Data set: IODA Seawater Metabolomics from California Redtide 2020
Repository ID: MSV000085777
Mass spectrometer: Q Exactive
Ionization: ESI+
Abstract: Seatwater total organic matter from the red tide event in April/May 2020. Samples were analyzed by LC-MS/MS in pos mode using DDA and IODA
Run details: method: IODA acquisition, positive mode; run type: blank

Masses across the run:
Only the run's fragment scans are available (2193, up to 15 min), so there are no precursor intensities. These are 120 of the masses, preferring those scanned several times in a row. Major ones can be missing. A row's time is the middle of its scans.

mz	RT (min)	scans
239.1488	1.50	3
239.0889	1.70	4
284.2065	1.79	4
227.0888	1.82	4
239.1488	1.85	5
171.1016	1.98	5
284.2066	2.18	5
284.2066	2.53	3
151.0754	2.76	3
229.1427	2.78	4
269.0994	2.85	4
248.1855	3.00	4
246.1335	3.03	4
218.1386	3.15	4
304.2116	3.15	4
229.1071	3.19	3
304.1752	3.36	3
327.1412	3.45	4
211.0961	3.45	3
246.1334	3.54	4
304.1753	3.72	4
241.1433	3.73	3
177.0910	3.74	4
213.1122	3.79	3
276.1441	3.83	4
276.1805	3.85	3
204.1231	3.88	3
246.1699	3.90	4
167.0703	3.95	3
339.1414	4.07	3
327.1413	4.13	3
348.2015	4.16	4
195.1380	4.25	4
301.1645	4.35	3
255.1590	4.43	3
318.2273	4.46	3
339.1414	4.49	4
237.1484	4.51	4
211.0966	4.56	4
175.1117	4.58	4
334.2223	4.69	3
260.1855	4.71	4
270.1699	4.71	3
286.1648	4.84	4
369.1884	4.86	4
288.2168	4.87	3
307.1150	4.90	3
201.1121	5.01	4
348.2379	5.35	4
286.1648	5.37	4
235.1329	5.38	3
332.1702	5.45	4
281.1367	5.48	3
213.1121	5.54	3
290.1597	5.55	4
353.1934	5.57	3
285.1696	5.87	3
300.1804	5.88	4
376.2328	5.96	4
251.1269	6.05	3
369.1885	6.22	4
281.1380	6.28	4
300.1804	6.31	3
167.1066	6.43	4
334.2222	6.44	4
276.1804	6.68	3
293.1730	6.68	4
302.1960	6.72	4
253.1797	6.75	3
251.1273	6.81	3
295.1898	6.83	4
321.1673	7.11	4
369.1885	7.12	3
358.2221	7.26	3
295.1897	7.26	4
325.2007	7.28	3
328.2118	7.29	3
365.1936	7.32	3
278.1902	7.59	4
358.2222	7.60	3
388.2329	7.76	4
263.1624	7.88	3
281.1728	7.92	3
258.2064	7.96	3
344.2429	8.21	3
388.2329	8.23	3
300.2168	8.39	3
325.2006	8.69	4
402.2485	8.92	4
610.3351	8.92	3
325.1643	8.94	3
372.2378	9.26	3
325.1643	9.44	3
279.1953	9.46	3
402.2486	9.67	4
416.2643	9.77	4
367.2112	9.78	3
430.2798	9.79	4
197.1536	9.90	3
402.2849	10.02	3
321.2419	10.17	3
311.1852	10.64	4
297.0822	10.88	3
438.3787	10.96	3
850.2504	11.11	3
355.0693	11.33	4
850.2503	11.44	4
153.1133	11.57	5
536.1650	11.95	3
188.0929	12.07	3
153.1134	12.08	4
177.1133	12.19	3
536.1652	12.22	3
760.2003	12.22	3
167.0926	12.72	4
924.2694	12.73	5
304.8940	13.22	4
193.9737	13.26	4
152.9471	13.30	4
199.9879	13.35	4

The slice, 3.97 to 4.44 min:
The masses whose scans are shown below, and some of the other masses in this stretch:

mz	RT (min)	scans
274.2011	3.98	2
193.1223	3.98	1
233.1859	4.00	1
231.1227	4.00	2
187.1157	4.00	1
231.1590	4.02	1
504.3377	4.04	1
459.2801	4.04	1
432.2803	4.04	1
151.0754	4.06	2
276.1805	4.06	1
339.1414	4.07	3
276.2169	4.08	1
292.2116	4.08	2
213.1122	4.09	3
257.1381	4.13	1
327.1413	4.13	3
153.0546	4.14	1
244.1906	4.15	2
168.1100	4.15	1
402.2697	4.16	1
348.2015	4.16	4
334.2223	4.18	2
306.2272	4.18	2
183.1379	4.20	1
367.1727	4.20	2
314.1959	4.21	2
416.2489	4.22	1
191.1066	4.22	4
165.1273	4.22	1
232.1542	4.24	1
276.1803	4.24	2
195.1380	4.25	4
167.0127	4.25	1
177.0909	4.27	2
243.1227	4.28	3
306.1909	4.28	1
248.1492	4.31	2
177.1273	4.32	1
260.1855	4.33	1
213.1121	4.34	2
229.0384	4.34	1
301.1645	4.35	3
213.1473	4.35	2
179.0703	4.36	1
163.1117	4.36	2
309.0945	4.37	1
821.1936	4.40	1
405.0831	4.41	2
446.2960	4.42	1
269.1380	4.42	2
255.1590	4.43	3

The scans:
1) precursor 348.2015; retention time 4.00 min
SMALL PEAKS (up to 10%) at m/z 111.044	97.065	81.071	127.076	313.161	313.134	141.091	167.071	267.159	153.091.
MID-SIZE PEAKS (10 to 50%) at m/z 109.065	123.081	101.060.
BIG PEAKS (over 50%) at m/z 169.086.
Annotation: Ion C16H30NO7+, likely [M+NH4]+ of C16H26O7; structure open.
Annotated peaks:
- 81.071 C6H9+
- 97.065 C6H9O+
- 101.060 C5H9O2+
- 109.065 C7H9O+
- 111.044 C6H7O2+
- 127.076 C7H11O2+
- 141.091 C8H13O2+
- 169.086 C9H13O3+

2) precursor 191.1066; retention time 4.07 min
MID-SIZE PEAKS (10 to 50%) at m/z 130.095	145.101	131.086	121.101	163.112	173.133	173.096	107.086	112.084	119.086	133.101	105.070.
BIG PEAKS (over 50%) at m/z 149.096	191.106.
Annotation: Ion formula C12H15O2+; adduct and structure open.
Annotated peaks:
- 105.070 C8H9+ (C4H6O2 lost)
- 107.086 C8H11+ (C4H4O2 lost)
- 119.086 C9H11+ (C3H4O2 lost)
- 131.086 C10H11+ (C2H4O2 lost)
- 133.101 C10H13+ (C2H2O2 lost)
- 145.101 C11H13+ (CH2O2 lost)
- 149.096 C10H13O+ (C2H2O lost)
- 163.112 C11H15O+ (CO lost)
- 173.096 C12H13O+ (H2O lost)
- 191.106 precursor

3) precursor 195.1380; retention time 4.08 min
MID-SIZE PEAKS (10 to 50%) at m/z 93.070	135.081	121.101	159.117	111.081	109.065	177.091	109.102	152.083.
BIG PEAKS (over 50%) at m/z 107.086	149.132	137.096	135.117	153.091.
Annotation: Ion formula C12H19O2+; adduct and structure open.
Annotated peaks:
- 93.070 C7H9+
- 107.086 C8H11+ (C4H8O2 lost)
- 109.065 C7H9O+ (C5H10O lost)
- 109.102 C8H13+ (C4H6O2 lost)
- 111.081 C7H11O+ (C5H8O lost)
- 135.081 C9H11O+ (C3H8O lost)
- 135.117 C10H15+ (C2H4O2 lost)
- 149.132 C11H17+ (CH2O2 lost)
- 152.083 C9H12O2+•
- 153.091 C9H13O2+ (C3H6 lost)
- 159.117 C12H15+ (2 H2O lost)

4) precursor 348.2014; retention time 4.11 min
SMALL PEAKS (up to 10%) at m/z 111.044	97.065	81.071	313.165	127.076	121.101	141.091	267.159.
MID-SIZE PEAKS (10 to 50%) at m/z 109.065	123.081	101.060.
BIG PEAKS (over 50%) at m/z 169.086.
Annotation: Ion C16H30NO7+, likely [M+NH4]+ of C16H26O7; structure open.
Annotated peaks:
- 81.071 C6H9+
- 97.065 C6H9O+
- 101.060 C5H9O2+
- 109.065 C7H9O+
- 111.044 C6H7O2+
- 127.076 C7H11O2+
- 169.086 C9H13O3+
- 313.165 C16H25O6+ (H2O + NH3 lost)

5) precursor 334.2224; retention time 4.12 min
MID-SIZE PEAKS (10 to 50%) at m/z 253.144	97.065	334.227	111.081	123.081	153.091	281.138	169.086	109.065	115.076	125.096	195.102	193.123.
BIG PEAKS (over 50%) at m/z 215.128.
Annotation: Tentative composition C16H32NO6+. This ion alone may not settle the call.
Annotated peaks:
- 97.065 C6H9O+
- 109.065 C7H9O+
- 111.081 C7H11O+
- 115.076 C6H11O2+
- 125.096 C8H13O+
- 153.091 C9H13O2+
- 169.086 C9H13O3+
- 215.128 C11H19O4+
- 253.144 C14H21O4+
- 334.227 precursor

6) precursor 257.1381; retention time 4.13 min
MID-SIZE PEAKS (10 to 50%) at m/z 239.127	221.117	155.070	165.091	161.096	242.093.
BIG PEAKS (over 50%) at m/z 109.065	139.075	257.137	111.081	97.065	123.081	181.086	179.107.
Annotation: Ion C13H21O5+, likely [M+H]+ of C13H20O5; structure open. This scan alone may not settle the call.
Annotated peaks:
- 97.065 C6H9O+
- 109.065 C7H9O+
- 111.081 C7H11O+
- 139.075 C8H11O2+
- 155.070 C8H11O3+
- 161.096 C11H13O+
- 165.091 C10H13O2+ (C3H8O3 lost)
- 179.107 C11H15O2+ (C2H6O3 lost)
- 181.086 C10H13O3+ (C3H8O2 lost)
- 221.117 C13H17O3+ (2 H2O lost)
- 239.127 C13H19O4+ (H2O lost)
- 257.137 precursor

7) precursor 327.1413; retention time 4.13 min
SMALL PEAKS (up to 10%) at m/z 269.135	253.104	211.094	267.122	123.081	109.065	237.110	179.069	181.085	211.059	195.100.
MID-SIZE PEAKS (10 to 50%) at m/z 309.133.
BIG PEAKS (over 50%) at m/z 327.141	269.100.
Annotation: Ion C14H24NaO7+, likely [M+Na]+ of C14H24O7; structure open.
Annotated peaks:
- 109.065 C7H9O+
- 179.069 C8H12NaO3+
- 181.085 C8H14NaO3+
- 195.100 C9H16NaO3+
- 211.059 C8H12NaO5+
- 211.094 C9H16NaO4+
- 237.110 C11H18NaO4+ (C3H6O3 lost)
- 253.104 C11H18NaO5+ (C3H6O2 lost)
- 267.122 C12H20NaO5+ (C2H4O2 lost)
- 269.100 C11H18NaO6+ (C3H6O lost)
- 269.135 C12H22NaO5+ (C2H2O2 lost)
- 309.133 C14H22NaO6+ (H2O lost)
- 327.141 precursor

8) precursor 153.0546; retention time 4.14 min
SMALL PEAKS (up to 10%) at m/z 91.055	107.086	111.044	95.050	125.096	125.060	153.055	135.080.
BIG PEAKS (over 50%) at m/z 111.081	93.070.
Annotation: Ion formula C8H9O3+; adduct and structure open. Some main peaks are unassigned, so the spectrum may be mixed.

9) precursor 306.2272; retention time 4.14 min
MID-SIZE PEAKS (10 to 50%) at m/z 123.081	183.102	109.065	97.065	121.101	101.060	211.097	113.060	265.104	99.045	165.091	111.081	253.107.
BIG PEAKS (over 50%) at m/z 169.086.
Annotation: Tentative composition C15H32NO5+. The call may need more than this one scan.
Annotated peaks:
- 97.065 C6H9O+
- 99.045 C5H7O2+
- 101.060 C5H9O2+
- 109.065 C7H9O+
- 111.081 C7H11O+
- 113.060 C6H9O2+
- 165.091 C10H13O2+

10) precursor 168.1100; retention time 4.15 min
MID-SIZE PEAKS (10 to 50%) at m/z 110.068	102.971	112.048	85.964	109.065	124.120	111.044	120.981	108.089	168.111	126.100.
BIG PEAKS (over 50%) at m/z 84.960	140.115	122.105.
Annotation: Ion formula C10H15O2+; adduct and structure open. The selected precursor is its M+1 isotope peak.

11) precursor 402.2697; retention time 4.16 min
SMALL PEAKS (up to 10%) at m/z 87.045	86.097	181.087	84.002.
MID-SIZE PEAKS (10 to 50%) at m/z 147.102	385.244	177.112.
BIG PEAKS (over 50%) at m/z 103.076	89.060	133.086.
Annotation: [M+NH4]+ of C17H36O9, probably COCCOCCOCCOCCOCCOCCOCCOCCO. Class: Organooxygen compounds.
Chance of each structure for C17H36O9 [M+NH4]+:
- COCCOCCOCCOCCOCCOCCOCCOCCO: 0.76
- other: 0.24
Annotated peaks:
- 87.045 C4H7O2+
- 89.060 C4H9O2+
- 103.076 C5H11O2+
- 133.086 C6H13O3+
- 147.102 C7H15O3+
- 177.112 C8H17O4+
- 385.244 C17H37O9+ (NH3 lost)

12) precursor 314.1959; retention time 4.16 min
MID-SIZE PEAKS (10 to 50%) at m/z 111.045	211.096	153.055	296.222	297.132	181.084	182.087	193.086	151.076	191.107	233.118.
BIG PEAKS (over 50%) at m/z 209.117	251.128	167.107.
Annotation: Ion formula C16H28NO5+; adduct and structure open.
Annotated peaks:
- 111.045 C6H7O2+
- 151.076 C9H11O2+
- 153.055 C8H9O3+
- 167.107 C10H15O2+
- 209.117 C12H17O3+
- 211.096 C11H15O4+
- 233.118 C14H17O3+
- 251.128 C14H19O4+

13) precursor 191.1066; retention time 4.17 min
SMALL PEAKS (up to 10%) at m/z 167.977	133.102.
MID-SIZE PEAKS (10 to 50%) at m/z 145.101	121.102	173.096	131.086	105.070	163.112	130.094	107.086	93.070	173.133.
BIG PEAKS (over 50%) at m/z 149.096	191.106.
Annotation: Ion formula C12H15O2+; adduct and structure open.
Annotated peaks:
- 93.070 C7H9+ (C5H6O2 lost)
- 105.070 C8H9+ (C4H6O2 lost)
- 107.086 C8H11+ (C4H4O2 lost)
- 131.086 C10H11+ (C2H4O2 lost)
- 133.102 C10H13+ (C2H2O2 lost)
- 145.101 C11H13+ (CH2O2 lost)
- 149.096 C10H13O+ (C2H2O lost)
- 163.112 C11H15O+ (CO lost)
- 173.096 C12H13O+ (H2O lost)
- 191.106 precursor

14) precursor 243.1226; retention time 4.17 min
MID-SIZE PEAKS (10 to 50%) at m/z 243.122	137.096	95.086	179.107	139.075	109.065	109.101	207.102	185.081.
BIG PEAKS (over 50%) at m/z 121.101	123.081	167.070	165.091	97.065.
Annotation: Ion C12H19O5+, likely [M+H]+ of C12H18O5; structure open.
Annotated peaks:
- 95.086 C7H11+
- 97.065 C6H9O+
- 109.065 C7H9O+
- 109.101 C8H13+
- 139.075 C8H11O2+
- 165.091 C10H13O2+ (C2H6O3 lost)
- 167.070 C9H11O3+ (C3H8O2 lost)
- 179.107 C11H15O2+ (CH2O2 + H2O lost)
- 185.081 C9H13O4+ (C3H6O lost)
- 207.102 C12H15O3+ (2 H2O lost)
- 243.122 precursor

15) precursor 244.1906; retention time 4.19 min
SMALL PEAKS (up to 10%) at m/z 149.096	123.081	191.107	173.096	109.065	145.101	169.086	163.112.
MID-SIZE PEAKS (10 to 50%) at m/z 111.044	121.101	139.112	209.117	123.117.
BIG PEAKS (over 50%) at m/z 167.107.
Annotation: Ion C13H26NO3+, likely [M+NH4]+ of C13H22O3; structure open.
Annotated peaks:
- 109.065 C7H9O+
- 111.044 C6H7O2+
- 123.117 C9H15+
- 139.112 C9H15O+
- 145.101 C11H13+
- 149.096 C10H13O+
- 163.112 C11H15O+
- 167.107 C10H15O2+

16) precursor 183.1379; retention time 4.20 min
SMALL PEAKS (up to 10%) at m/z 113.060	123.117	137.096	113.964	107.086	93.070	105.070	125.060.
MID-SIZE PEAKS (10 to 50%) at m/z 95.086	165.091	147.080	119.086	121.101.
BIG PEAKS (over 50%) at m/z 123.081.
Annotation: Ion C11H19O2+, likely [M+H]+ of C11H18O2; structure open.
Annotated peaks:
- 93.070 C7H9+ (C4H10O2 lost)
- 95.086 C7H11+ (C4H8O2 lost)
- 107.086 C8H11+ (C3H8O2 lost)
- 113.060 C6H9O2+ (C5H10 lost)
- 119.086 C9H11+
- 123.117 C9H15+ (C2H4O2 lost)

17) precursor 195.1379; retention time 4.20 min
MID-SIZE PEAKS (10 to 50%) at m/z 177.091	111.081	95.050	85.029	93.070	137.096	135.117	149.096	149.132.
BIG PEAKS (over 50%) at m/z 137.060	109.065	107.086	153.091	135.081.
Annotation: Ion formula C12H19O2+; adduct and structure open.
Annotated peaks:
- 85.029 C4H5O2+
- 93.070 C7H9+
- 95.050 C6H7O+
- 107.086 C8H11+ (C4H8O2 lost)
- 109.065 C7H9O+ (C5H10O lost)
- 111.081 C7H11O+ (C5H8O lost)
- 135.081 C9H11O+ (C3H8O lost)
- 135.117 C10H15+ (C2H4O2 lost)
- 137.060 C8H9O2+ (C4H10 lost)
- 149.096 C10H13O+ (C2H6O lost)
- 149.132 C11H17+ (CH2O2 lost)
- 153.091 C9H13O2+ (C3H6 lost)

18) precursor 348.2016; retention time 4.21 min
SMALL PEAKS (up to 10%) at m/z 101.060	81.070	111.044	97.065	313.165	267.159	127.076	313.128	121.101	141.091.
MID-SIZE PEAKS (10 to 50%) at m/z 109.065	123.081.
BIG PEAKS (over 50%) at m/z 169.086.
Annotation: Ion C16H30NO7+, likely [M+NH4]+ of C16H26O7; structure open.
Annotated peaks:
- 81.070 C6H9+
- 97.065 C6H9O+
- 101.060 C5H9O2+
- 109.065 C7H9O+
- 111.044 C6H7O2+
- 169.086 C9H13O3+
- 267.159 C15H23O4+
- 313.165 C16H25O6+ (H2O + NH3 lost)

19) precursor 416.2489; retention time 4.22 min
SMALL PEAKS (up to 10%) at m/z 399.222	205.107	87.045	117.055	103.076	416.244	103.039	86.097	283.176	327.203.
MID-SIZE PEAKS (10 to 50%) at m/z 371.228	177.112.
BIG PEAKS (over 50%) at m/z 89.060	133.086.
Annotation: Ion C17H38NO10+, likely [M+NH4]+ of C17H34O10; structure open.
Chance of each structure for C17H34O10 [M+NH4]+:
- O=COCCOCCOCCOCCOCCOCCOCCOCCO (in silico): 0.20
- other: 0.80
Annotated peaks:
- 87.045 C4H7O2+
- 89.060 C4H9O2+
- 103.039 C4H7O3+
- 103.076 C5H11O2+
- 117.055 C5H9O3+
- 133.086 C6H13O3+
- 177.112 C8H17O4+
- 205.107 C9H17O5+
- 283.176 C12H27O7+
- 371.228 C16H35O9+ (CH3NO lost)
- 399.222 C17H35O10+ (NH3 lost)

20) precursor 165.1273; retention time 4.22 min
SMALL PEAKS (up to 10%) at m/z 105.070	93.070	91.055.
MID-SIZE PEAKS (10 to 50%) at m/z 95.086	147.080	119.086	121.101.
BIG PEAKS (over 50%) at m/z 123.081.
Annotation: Elutes with scan 16, and together they fit one molecule, C11H18O2, as [M+H]+ there and [M+H-H2O]+ here. So this ion is probably C11H17O+.
Annotated peaks:
- 91.055 C7H7+ (C4H10O lost)
- 93.070 C7H9+ (C4H8O lost)
- 95.086 C7H11+ (C4H6O lost)
- 105.070 C8H9+ (C3H8O lost)
- 119.086 C9H11+ (C2H6O lost)

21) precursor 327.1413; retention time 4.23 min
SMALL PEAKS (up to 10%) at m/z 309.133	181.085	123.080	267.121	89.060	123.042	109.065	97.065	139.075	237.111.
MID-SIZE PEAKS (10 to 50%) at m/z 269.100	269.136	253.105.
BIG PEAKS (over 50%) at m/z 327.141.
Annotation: Ion C14H24NaO7+, likely [M+Na]+ of C14H24O7; structure open.
Annotated peaks:
- 89.060 C4H9O2+
- 97.065 C6H9O+
- 109.065 C7H9O+
- 123.042 C5H8NaO2+
- 139.075 C8H11O2+
- 181.085 C8H14NaO3+
- 237.111 C11H18NaO4+ (C3H6O3 lost)
- 253.105 C11H18NaO5+ (C3H6O2 lost)
- 267.121 C12H20NaO5+ (C2H4O2 lost)
- 269.100 C11H18NaO6+ (C3H6O lost)
- 269.136 C12H22NaO5+ (C2H2O2 lost)
- 309.133 C14H22NaO6+ (H2O lost)
- 327.141 precursor

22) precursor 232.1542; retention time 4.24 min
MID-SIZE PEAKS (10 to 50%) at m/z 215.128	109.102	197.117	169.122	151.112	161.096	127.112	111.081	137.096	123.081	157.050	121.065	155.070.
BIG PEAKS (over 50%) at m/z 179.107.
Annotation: Ion formula C11H22NO4+; adduct and structure open.
Annotated peaks:
- 109.102 C8H13+
- 111.081 C7H11O+
- 121.065 C8H9O+
- 127.112 C8H15O+
- 151.112 C10H15O+
- 155.070 C8H11O3+
- 161.096 C11H13O+
- 169.122 C10H17O2+ (CH5NO2 lost)
- 179.107 C11H15O2+ (2 H2O + NH3 lost)
- 197.117 C11H17O3+ (H2O + NH3 lost)
- 215.128 C11H19O4+ (NH3 lost)

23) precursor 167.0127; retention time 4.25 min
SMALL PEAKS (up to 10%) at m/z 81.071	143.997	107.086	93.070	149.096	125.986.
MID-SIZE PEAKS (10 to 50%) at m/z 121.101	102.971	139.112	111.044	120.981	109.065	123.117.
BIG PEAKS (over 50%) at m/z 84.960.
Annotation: Reads as inorganic or metal-containing ion. This scan alone may not settle the call.

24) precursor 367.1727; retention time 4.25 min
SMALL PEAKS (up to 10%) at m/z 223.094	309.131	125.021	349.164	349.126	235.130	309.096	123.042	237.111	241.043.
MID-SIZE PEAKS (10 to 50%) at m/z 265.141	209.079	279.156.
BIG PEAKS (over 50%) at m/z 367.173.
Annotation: Ion C17H28NaO7+, likely [M+Na]+ of C17H28O7; structure open.
Annotated peaks:
- 123.042 C5H8NaO2+
- 125.021 C4H6NaO3+
- 209.079 C9H14NaO4+
- 223.094 C10H16NaO4+
- 235.130 C12H20NaO3+
- 237.111 C11H18NaO4+
- 265.141 C13H22NaO4+
- 279.156 C14H24NaO4+ (C3H4O3 lost)
- 309.096 C13H18NaO7+ (C4H10 lost)
- 309.131 C14H22NaO6+ (C3H6O lost)
- 349.164 C17H26NaO6+ (H2O lost)
- 367.173 precursor

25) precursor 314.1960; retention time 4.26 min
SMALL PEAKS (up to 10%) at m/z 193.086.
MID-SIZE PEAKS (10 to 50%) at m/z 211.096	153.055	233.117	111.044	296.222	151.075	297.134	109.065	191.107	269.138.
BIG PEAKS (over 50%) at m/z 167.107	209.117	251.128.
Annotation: Ion formula C16H28NO5+; adduct and structure open.
Annotated peaks:
- 109.065 C7H9O+
- 111.044 C6H7O2+
- 151.075 C9H11O2+
- 153.055 C8H9O3+
- 167.107 C10H15O2+
- 209.117 C12H17O3+
- 211.096 C11H15O4+
- 233.117 C14H17O3+
- 251.128 C14H19O4+
- 269.138 C14H21O5+ (C2H7N lost)

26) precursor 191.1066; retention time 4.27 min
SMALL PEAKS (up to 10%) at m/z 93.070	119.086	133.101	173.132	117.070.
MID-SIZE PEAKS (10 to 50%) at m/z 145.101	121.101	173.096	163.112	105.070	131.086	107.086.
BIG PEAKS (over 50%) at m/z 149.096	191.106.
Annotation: Ion formula C12H15O2+; adduct and structure open.
Annotated peaks:
- 93.070 C7H9+ (C5H6O2 lost)
- 105.070 C8H9+ (C4H6O2 lost)
- 107.086 C8H11+ (C4H4O2 lost)
- 117.070 C9H9+ (C3H6O2 lost)
- 119.086 C9H11+ (C3H4O2 lost)
- 131.086 C10H11+ (C2H4O2 lost)
- 133.101 C10H13+ (C2H2O2 lost)
- 145.101 C11H13+ (CH2O2 lost)
- 149.096 C10H13O+ (C2H2O lost)
- 163.112 C11H15O+ (CO lost)
- 173.096 C12H13O+ (H2O lost)
- 191.106 precursor

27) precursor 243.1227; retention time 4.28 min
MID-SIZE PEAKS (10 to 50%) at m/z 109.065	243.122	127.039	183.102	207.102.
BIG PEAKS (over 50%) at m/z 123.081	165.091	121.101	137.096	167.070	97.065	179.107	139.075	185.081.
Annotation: Ion formula C12H19O5+; adduct and structure open.
Annotated peaks:
- 97.065 C6H9O+
- 109.065 C7H9O+
- 127.039 C6H7O3+
- 139.075 C8H11O2+
- 165.091 C10H13O2+ (C2H6O3 lost)
- 167.070 C9H11O3+ (C3H8O2 lost)
- 179.107 C11H15O2+ (CH2O2 + H2O lost)
- 183.102 C10H15O3+ (C2H4O2 lost)
- 185.081 C9H13O4+ (C3H6O lost)
- 207.102 C12H15O3+ (2 H2O lost)
- 243.122 precursor

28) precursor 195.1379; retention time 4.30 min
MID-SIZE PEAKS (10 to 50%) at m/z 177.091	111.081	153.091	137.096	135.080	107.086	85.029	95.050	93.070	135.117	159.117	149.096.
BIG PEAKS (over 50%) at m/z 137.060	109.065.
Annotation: Ion formula C12H19O2+; adduct and structure open.
Annotated peaks:
- 85.029 C4H5O2+
- 93.070 C7H9+
- 95.050 C6H7O+
- 107.086 C8H11+ (C4H8O2 lost)
- 109.065 C7H9O+ (C5H10O lost)
- 111.081 C7H11O+ (C5H8O lost)
- 135.080 C9H11O+ (C3H8O lost)
- 135.117 C10H15+ (C2H4O2 lost)
- 137.060 C8H9O2+ (C4H10 lost)
- 149.096 C10H13O+ (C2H6O lost)
- 153.091 C9H13O2+ (C3H6 lost)
- 159.117 C12H15+ (2 H2O lost)

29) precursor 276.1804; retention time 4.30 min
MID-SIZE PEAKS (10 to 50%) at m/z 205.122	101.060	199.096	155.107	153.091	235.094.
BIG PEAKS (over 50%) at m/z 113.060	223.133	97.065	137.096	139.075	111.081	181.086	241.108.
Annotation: Ion C13H26NO5+, likely [M+NH4]+ of C13H22O5; structure open.
Annotated peaks:
- 97.065 C6H9O+
- 101.060 C5H9O2+
- 111.081 C7H11O+
- 113.060 C6H9O2+
- 139.075 C8H11O2+
- 155.107 C9H15O2+
- 181.086 C10H13O3+
- 199.096 C10H15O4+
- 205.122 C13H17O2+
- 223.133 C13H19O3+ (2 H2O + NH3 lost)

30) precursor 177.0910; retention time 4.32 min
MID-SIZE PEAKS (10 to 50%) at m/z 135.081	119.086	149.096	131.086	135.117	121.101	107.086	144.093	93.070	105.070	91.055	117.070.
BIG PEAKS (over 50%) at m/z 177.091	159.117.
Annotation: Ion formula C11H13O2+; adduct and structure open.
Annotated peaks:
- 91.055 C7H7+ (C4H6O2 lost)
- 93.070 C7H9+ (C4H4O2 lost)
- 105.070 C8H9+ (C3H4O2 lost)
- 107.086 C8H11+ (C3H2O2 lost)
- 117.070 C9H9+ (C2H4O2 lost)
- 119.086 C9H11+ (C2H2O2 lost)
- 131.086 C10H11+ (CH2O2 lost)
- 135.081 C9H11O+ (C2H2O lost)
- 149.096 C10H13O+ (CO lost)
- 177.091 precursor

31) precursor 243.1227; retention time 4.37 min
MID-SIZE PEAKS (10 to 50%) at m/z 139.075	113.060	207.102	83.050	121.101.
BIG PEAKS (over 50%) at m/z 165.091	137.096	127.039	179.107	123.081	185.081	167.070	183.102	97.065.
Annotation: Ion formula C12H19O5+; adduct and structure open.
Annotated peaks:
- 83.050 C5H7O+
- 97.065 C6H9O+
- 113.060 C6H9O2+
- 127.039 C6H7O3+
- 139.075 C8H11O2+
- 165.091 C10H13O2+ (C2H6O3 lost)
- 167.070 C9H11O3+ (C3H8O2 lost)
- 179.107 C11H15O2+ (CH2O2 + H2O lost)
- 183.102 C10H15O3+ (C2H4O2 lost)
- 185.081 C9H13O4+ (C3H6O lost)
- 207.102 C12H15O3+ (2 H2O lost)

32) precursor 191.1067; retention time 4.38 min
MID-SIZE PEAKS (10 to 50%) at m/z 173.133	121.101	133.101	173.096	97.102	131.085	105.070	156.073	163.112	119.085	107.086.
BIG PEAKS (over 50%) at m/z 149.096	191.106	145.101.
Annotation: Ion formula C12H15O2+; adduct and structure open.
Annotated peaks:
- 105.070 C8H9+ (C4H6O2 lost)
- 107.086 C8H11+ (C4H4O2 lost)
- 119.085 C9H11+ (C3H4O2 lost)
- 131.085 C10H11+ (C2H4O2 lost)
- 133.101 C10H13+ (C2H2O2 lost)
- 145.101 C11H13+ (CH2O2 lost)
- 149.096 C10H13O+ (C2H2O lost)
- 163.112 C11H15O+ (CO lost)
- 173.096 C12H13O+ (H2O lost)
- 191.106 precursor

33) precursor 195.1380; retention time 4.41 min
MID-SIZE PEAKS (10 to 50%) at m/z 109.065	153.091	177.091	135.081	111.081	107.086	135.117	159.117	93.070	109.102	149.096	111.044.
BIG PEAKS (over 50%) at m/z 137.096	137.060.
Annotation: Ion formula C12H19O2+; adduct and structure open.
Annotated peaks:
- 93.070 C7H9+
- 107.086 C8H11+ (C4H8O2 lost)
- 109.065 C7H9O+ (C5H10O lost)
- 109.102 C8H13+ (C4H6O2 lost)
- 111.044 C6H7O2+ (C6H12 lost)
- 111.081 C7H11O+ (C5H8O lost)
- 135.081 C9H11O+ (C3H8O lost)
- 135.117 C10H15+ (C2H4O2 lost)
- 137.060 C8H9O2+ (C4H10 lost)
- 149.096 C10H13O+ (C2H6O lost)
- 153.091 C9H13O2+ (C3H6 lost)
- 159.117 C12H15+ (2 H2O lost)

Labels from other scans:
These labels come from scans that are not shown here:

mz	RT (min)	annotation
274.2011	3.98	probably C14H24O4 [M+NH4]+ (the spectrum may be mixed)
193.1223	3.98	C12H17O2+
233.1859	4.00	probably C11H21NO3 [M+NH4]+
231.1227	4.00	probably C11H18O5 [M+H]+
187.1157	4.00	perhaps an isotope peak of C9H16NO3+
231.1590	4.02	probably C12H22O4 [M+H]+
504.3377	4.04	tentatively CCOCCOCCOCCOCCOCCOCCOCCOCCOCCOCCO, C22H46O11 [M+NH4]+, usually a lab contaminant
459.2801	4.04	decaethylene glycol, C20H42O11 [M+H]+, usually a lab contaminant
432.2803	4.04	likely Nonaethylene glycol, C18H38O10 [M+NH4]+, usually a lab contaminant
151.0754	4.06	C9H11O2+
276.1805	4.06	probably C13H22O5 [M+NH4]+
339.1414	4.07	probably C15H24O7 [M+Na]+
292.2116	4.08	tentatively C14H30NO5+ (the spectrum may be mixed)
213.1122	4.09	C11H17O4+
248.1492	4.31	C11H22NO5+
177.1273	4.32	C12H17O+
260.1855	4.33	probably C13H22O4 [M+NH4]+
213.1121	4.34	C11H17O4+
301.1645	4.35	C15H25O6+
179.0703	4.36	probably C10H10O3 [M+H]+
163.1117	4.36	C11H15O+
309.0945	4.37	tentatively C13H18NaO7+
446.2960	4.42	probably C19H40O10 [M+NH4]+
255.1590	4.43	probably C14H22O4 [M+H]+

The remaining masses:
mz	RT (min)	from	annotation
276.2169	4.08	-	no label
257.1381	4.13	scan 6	probably C13H20O5 [M+H]+
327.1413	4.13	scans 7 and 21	probably C14H24O7 [M+Na]+
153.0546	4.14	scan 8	probably C8H9O3+ (the spectrum may be mixed)
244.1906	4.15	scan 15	probably C13H22O3 [M+NH4]+
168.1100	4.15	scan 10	perhaps an isotope peak of C10H15O2+
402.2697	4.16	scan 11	likely COCCOCCOCCOCCOCCOCCOCCOCCO, C17H36O9 [M+NH4]+, usually a lab contaminant
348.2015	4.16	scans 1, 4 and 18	probably C16H26O7 [M+NH4]+
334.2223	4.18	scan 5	tentatively C16H32NO6+
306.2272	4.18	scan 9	tentatively C15H32NO5+
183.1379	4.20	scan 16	probably C11H18O2 [M+H]+
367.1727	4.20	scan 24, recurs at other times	probably C17H28O7 [M+Na]+ (perhaps background, or a peak's tail)
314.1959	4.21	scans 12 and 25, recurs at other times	C16H28NO5+ (perhaps background, or a peak's tail)
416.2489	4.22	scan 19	probably C17H34O10 [M+NH4]+
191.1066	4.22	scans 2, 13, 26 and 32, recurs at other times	C12H15O2+ (perhaps background, or a peak's tail)
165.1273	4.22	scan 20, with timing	probably [M+H-H2O]+ of the molecule that gives 183.1379 (C11H18O2)
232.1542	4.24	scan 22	C11H22NO4+
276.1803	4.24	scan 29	probably C13H22O5 [M+NH4]+
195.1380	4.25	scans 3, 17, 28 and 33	C12H19O2+
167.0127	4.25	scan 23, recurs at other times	probably an inorganic or metal-containing ion (perhaps background, or a peak's tail)
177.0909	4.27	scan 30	C11H13O2+
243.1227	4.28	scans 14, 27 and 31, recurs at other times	probably C12H18O5 [M+H]+ (perhaps background, or a peak's tail)
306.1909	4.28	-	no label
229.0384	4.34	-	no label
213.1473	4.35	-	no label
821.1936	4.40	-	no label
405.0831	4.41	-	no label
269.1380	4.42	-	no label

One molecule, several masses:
- At 4.20 min, 2 masses probably come from one molecule, C11H18O2: 183.1379 [M+H]+ and 165.1273 [M+H-H2O]+.